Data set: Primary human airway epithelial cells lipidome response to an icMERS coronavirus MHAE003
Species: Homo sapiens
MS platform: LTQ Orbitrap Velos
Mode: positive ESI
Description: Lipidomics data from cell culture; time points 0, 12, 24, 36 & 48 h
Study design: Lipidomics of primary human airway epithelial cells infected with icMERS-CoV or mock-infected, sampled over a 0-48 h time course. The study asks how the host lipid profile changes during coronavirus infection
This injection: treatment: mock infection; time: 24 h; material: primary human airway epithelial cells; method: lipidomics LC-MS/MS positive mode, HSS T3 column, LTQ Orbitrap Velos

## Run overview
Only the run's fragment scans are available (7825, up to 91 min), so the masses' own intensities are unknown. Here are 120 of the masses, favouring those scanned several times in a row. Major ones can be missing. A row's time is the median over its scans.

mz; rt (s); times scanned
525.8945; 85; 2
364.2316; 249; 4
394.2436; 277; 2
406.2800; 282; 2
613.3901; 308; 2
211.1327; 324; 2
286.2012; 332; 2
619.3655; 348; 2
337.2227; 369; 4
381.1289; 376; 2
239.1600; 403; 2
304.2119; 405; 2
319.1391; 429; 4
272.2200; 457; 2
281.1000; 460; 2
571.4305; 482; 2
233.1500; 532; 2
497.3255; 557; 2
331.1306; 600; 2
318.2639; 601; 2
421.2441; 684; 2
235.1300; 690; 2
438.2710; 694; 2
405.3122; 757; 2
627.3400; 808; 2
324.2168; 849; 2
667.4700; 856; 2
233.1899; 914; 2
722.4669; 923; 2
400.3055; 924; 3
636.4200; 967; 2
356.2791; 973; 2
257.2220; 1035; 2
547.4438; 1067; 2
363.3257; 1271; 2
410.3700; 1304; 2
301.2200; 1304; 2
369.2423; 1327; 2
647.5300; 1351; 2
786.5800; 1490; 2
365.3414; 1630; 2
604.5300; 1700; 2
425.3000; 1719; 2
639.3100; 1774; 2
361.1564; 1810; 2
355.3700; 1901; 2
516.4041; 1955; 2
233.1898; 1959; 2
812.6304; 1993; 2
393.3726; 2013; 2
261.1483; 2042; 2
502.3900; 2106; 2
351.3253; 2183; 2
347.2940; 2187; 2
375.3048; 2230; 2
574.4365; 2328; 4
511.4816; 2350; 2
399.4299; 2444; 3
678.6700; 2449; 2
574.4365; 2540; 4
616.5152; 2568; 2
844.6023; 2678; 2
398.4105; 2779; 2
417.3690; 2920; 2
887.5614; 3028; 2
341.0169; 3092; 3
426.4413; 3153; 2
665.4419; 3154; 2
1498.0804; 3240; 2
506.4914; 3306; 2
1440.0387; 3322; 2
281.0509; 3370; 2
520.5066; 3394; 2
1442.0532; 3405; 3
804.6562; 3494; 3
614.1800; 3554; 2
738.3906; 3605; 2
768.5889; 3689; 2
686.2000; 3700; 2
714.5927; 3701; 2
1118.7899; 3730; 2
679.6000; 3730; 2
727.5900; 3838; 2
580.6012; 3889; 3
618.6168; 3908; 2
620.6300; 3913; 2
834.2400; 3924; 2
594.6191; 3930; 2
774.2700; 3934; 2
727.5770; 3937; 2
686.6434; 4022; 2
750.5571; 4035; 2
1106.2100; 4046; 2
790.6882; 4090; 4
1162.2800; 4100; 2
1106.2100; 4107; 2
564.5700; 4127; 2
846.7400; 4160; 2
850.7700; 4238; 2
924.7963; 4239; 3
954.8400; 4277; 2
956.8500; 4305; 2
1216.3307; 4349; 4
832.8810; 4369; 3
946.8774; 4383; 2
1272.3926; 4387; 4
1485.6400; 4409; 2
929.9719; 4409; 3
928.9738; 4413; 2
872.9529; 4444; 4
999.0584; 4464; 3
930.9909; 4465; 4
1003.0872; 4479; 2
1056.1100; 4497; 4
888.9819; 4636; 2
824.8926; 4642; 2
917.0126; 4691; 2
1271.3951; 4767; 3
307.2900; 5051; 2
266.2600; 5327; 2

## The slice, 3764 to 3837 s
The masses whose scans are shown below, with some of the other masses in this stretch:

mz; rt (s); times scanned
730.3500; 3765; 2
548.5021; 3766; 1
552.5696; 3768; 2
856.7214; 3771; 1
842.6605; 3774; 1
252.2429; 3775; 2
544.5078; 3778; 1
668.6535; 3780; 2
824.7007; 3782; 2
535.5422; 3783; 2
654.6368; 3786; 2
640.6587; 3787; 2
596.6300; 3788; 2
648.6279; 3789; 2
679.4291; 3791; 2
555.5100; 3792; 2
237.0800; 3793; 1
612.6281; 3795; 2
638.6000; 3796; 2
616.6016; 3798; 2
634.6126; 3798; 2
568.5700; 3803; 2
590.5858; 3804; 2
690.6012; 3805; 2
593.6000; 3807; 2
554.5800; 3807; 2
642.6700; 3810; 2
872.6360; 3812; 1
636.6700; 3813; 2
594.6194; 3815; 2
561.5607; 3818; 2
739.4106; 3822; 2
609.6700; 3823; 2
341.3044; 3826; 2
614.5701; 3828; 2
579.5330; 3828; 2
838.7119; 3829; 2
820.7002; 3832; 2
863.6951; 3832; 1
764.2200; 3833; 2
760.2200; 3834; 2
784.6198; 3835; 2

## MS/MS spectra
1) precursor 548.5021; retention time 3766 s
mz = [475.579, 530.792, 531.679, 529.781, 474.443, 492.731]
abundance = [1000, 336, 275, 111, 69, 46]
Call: Tentative composition C35H66NO3+. This scan alone may not settle the call. Much of the strong signal is not assigned to this ion.

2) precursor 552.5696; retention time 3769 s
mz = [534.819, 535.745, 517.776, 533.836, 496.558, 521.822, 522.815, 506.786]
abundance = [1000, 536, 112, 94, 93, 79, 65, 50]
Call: The ion is C36H74NO2+. This scan alone may not settle the call.

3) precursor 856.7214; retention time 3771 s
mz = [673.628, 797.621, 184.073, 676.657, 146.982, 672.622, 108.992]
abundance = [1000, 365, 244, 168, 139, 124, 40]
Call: Tentative composition C49H99N3O6P+. Another ion of the same compound would help confirm this. (p = 0.53).
Peak assignments: 184.073 = C5H15NO4P+; 676.657 = C44H86NO3+

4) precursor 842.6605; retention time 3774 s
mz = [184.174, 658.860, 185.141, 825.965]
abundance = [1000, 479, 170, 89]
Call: Tentative composition C48H93NO8P+. This scan alone may not settle the call. Much of the strong signal is not assigned to this ion.

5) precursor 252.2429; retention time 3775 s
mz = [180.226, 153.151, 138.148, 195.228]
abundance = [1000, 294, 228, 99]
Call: The ion is C15H30N3+. This scan alone may not settle the call. Much of the strong signal is not assigned to this ion.

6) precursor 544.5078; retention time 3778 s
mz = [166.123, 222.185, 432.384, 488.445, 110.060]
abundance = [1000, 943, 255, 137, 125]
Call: C36H66NO2+; most likely C36H65NO2 as [M+H]+. No structure assigned. (p = 0.99). Likely class: Benzene and substituted derivatives.
Peak assignments: 110.060 = C6H8NO+; 166.123 = C10H16NO+; 222.185 = C14H24NO+; 432.384 = C28H50NO2+; 488.445 = C32H58NO2+
Chance of each structure for C36H65NO2 [M+H]+: 0.15 CCCCCCCCCCCCCCCCCCCCCC(=O)Nc1cc(C(C)(C)C)cc(C(C)(C)C)c1O (in silico); 0.06 CCCCCCCCCCCCCCCCCCCCCC(=O)Nc1cc(C(C)(C)C)c(O)c(C(C)(C)C)c1 (in silico); 0.79 other

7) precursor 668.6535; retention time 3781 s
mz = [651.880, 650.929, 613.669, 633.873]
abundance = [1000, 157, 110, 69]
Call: The ion is C42H86NO4+. This scan alone may not settle the call. Much of the strong signal is not assigned to this ion.

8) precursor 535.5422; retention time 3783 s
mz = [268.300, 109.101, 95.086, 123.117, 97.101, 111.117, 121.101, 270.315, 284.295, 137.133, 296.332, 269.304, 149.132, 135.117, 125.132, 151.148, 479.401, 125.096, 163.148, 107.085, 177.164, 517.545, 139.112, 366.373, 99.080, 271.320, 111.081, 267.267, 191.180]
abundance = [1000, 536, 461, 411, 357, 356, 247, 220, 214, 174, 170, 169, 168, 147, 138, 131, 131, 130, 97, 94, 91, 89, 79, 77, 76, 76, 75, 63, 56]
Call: Tentative composition C36H71O2+. Another ion of the same compound would help confirm this. (p = 0.53).
Peak assignments: 95.086 = C7H11+; 97.101 = C7H13+; 99.080 = C6H11O+; 107.085 = C8H11+; 109.101 = C8H13+; 111.081 = C7H11O+; 111.117 = C8H15+; 121.101 = C9H13+; 123.117 = C9H15+; 125.096 = C8H13O+; 125.132 = C9H17+; 135.117 = C10H15+; 137.133 = C10H17+; 139.112 = C9H15O+; 149.132 = C11H17+; 151.148 = C11H19+; 163.148 = C12H19+; 177.164 = C13H21+; 191.180 = C14H23+; 267.267 = C18H35O+

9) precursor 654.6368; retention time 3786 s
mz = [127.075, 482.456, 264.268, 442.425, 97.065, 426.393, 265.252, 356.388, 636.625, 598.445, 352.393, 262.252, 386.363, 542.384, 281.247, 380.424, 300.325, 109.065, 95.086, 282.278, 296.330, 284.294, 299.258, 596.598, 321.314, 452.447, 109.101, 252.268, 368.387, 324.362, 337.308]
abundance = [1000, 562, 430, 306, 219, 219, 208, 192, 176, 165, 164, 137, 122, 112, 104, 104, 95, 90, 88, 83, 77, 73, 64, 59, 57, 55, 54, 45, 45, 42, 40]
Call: A weak lead: Cer 41:0;O3, C41H83NO4, [M+H]+. (p = 0.58).
Peak assignments: 95.086 = C7H11+; 97.065 = C6H9O+; 109.065 = C7H9O+; 109.101 = C8H13+; 127.075 = C7H11O2+; 252.268 = C17H34N+; 262.252 = C18H32N+; 264.268 = C18H34N+; 265.252 = C18H33O+; 281.247 = C18H33O2+; 282.278 = C18H36NO+; 284.294 = C18H38NO+; 296.330 = C20H42N+; 299.258 = C18H35O3+; 300.325 = C19H42NO+; 321.314 = C22H41O+; 324.362 = C22H46N+; 337.308 = C22H41O2+; 352.393 = C24H50N+; 356.388 = C23H50NO+; 368.387 = C24H50NO+; 380.424 = C26H54N+; 386.363 = C23H48NO3+; 426.393 = C26H52NO3+; 442.425 = C27H56NO3+; 452.447 = C29H58NO2+; 482.456 = C30H60NO3+; 596.598 = C38H78NO3+; 636.625 = C41H82NO3+

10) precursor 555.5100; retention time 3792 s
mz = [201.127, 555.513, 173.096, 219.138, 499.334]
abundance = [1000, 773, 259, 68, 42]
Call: Candidate ion formulas, none certain: C38H67O2+, score 0.60; C33H67N2O4+, score 0.25. Assuming C38H67O2+: assigned product ions: 219.138 C14H19O2+, 201.127 C14H17O+, 173.096 C12H13O+. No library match.

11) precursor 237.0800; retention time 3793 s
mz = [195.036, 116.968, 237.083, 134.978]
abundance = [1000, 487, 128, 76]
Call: Reads as inorganic or metal-containing ion. (p = 0.93)

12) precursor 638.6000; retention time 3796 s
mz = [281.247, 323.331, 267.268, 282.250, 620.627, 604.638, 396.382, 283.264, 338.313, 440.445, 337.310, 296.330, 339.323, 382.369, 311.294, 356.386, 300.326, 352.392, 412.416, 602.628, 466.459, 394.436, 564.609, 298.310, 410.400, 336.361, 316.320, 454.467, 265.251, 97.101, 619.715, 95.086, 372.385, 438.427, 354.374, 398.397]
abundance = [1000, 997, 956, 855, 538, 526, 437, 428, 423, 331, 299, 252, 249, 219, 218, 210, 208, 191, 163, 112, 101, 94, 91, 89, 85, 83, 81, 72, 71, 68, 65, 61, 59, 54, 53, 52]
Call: Neutral losses: HCl to 602.628. Small ions: 97.101 C7H13+, 95.086 C7H11+. No formula scored well. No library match.

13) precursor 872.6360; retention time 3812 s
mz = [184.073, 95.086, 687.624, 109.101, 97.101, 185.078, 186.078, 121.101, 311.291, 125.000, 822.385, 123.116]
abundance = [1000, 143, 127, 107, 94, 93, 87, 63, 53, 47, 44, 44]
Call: C48H91NO10P+; most likely C48H90NO10P as [M+H]+. No structure assigned. (p = 0.96). Likely class: Glycerophospholipids.
Peak assignments: 95.086 = C7H11+; 97.101 = C7H13+; 109.101 = C8H13+; 121.101 = C9H13+; 123.116 = C9H15+; 125.000 = C2H6O4P+; 184.073 = C5H15NO4P+

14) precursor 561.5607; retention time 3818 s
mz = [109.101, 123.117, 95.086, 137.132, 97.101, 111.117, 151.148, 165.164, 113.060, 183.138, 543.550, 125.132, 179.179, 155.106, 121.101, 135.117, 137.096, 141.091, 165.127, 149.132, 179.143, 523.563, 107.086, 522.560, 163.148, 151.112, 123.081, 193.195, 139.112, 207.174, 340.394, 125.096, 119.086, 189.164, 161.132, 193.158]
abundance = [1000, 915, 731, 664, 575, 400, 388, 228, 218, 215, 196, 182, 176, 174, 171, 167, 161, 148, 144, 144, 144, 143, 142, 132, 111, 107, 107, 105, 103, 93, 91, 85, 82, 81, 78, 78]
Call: Tentative composition C38H73O2+. (p = 0.78).
Peak assignments: 95.086 = C7H11+; 97.101 = C7H13+; 107.086 = C8H11+; 109.101 = C8H13+; 111.117 = C8H15+; 113.060 = C6H9O2+; 119.086 = C9H11+; 121.101 = C9H13+; 123.081 = C8H11O+; 123.117 = C9H15+; 125.096 = C8H13O+; 125.132 = C9H17+; 135.117 = C10H15+; 137.096 = C9H13O+; 137.132 = C10H17+; 139.112 = C9H15O+; 141.091 = C8H13O2+; 149.132 = C11H17+; 151.112 = C10H15O+; 151.148 = C11H19+; 155.106 = C9H15O2+; 161.132 = C12H17+; 163.148 = C12H19+; 165.127 = C11H17O+; 165.164 = C12H21+; 179.143 = C12H19O+; 179.179 = C13H23+; 183.138 = C11H19O2+; 189.164 = C14H21+; 193.158 = C13H21O+; 193.195 = C14H25+; 207.174 = C14H23O+; 543.550 = C38H71O+

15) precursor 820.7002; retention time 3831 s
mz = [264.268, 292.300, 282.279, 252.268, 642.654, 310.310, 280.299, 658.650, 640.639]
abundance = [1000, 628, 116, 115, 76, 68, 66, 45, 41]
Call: C50H94NO7+; most likely C50H95NO8 as [M+H-H2O]+. No structure assigned. (p = 0.97). Likely class: Sphingolipids.
Peak assignments: 252.268 = C17H34N+; 264.268 = C18H34N+; 280.299 = C19H38N+; 282.279 = C18H36NO+; 292.300 = C20H38N+; 310.310 = C20H40NO+; 640.639 = C44H82NO+; 642.654 = C44H84NO+; 658.650 = C44H84NO2+

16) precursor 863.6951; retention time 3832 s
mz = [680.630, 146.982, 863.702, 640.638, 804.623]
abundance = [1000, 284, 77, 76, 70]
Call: C49H97N2NaO6P+; most likely C49H97N2O6P as [M+Na]+. No structure assigned. (p = 0.96). Likely class: Sphingolipids.
Peak assignments: 146.982 = C2H5NaO4P+; 804.623 = C46H88NNaO6P+; 863.702 = precursor

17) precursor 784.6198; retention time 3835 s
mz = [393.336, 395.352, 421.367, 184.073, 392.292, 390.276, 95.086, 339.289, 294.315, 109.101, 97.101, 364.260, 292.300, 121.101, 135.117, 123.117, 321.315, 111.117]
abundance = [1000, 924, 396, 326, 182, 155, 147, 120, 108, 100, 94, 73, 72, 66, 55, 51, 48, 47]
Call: The ion is C45H87NO7P+. (p = 1.00). Likely class: Glycerophospholipids.
Peak assignments: 95.086 = C7H11+; 97.101 = C7H13+; 109.101 = C8H13+; 111.117 = C8H15+; 121.101 = C9H13+; 123.117 = C9H15+; 135.117 = C10H15+; 184.073 = C5H15NO4P+; 292.300 = C20H38N+; 294.315 = C20H40N+; 321.315 = C22H41O+; 339.289 = C21H39O3+; 364.260 = C18H39NO4P+; 393.336 = C25H45O3+; 395.352 = C25H47O3+; 421.367 = C27H49O3+

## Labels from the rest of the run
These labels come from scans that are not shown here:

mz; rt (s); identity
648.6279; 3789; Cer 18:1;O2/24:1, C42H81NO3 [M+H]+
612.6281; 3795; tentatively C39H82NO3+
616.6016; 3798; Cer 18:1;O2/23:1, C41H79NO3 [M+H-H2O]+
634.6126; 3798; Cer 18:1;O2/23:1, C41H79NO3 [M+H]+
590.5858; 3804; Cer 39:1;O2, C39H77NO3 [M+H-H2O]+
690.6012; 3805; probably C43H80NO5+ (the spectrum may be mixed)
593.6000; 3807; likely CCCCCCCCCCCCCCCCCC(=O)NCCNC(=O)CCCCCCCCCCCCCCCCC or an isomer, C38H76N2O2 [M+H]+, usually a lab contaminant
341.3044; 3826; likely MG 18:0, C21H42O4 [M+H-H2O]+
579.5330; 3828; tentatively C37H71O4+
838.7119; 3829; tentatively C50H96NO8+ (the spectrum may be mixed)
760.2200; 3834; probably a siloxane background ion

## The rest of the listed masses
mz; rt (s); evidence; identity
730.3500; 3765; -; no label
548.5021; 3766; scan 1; tentatively C35H66NO3+ (the spectrum may be mixed)
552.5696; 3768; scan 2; probably C36H74NO2+
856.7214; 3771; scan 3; tentatively C49H99N3O6P+
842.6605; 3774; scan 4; tentatively C48H93NO8P+ (the spectrum may be mixed)
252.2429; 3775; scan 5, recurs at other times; probably C15H30N3+ (the spectrum may be mixed) (perhaps background, or a peak's tail)
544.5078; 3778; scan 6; probably C36H65NO2 [M+H]+
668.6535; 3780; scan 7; probably C42H86NO4+ (the spectrum may be mixed)
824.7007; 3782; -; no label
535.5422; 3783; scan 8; tentatively C36H71O2+
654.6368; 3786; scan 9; tentatively Cer 41:0;O3, C41H83NO4 [M+H]+
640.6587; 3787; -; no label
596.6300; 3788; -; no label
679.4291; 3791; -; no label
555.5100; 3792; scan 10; no label
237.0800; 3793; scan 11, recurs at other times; probably an inorganic or metal-containing ion (perhaps background, or a peak's tail)
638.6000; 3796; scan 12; no label
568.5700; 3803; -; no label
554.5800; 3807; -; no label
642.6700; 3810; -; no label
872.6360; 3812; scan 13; probably C48H90NO10P [M+H]+
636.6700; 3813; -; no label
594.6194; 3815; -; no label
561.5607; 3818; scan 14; tentatively C38H73O2+
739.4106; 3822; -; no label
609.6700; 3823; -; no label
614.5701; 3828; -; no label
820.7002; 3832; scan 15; probably C50H95NO8 [M+H-H2O]+
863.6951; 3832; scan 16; probably C49H97N2O6P [M+Na]+
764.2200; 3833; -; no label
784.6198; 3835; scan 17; C45H87NO7P+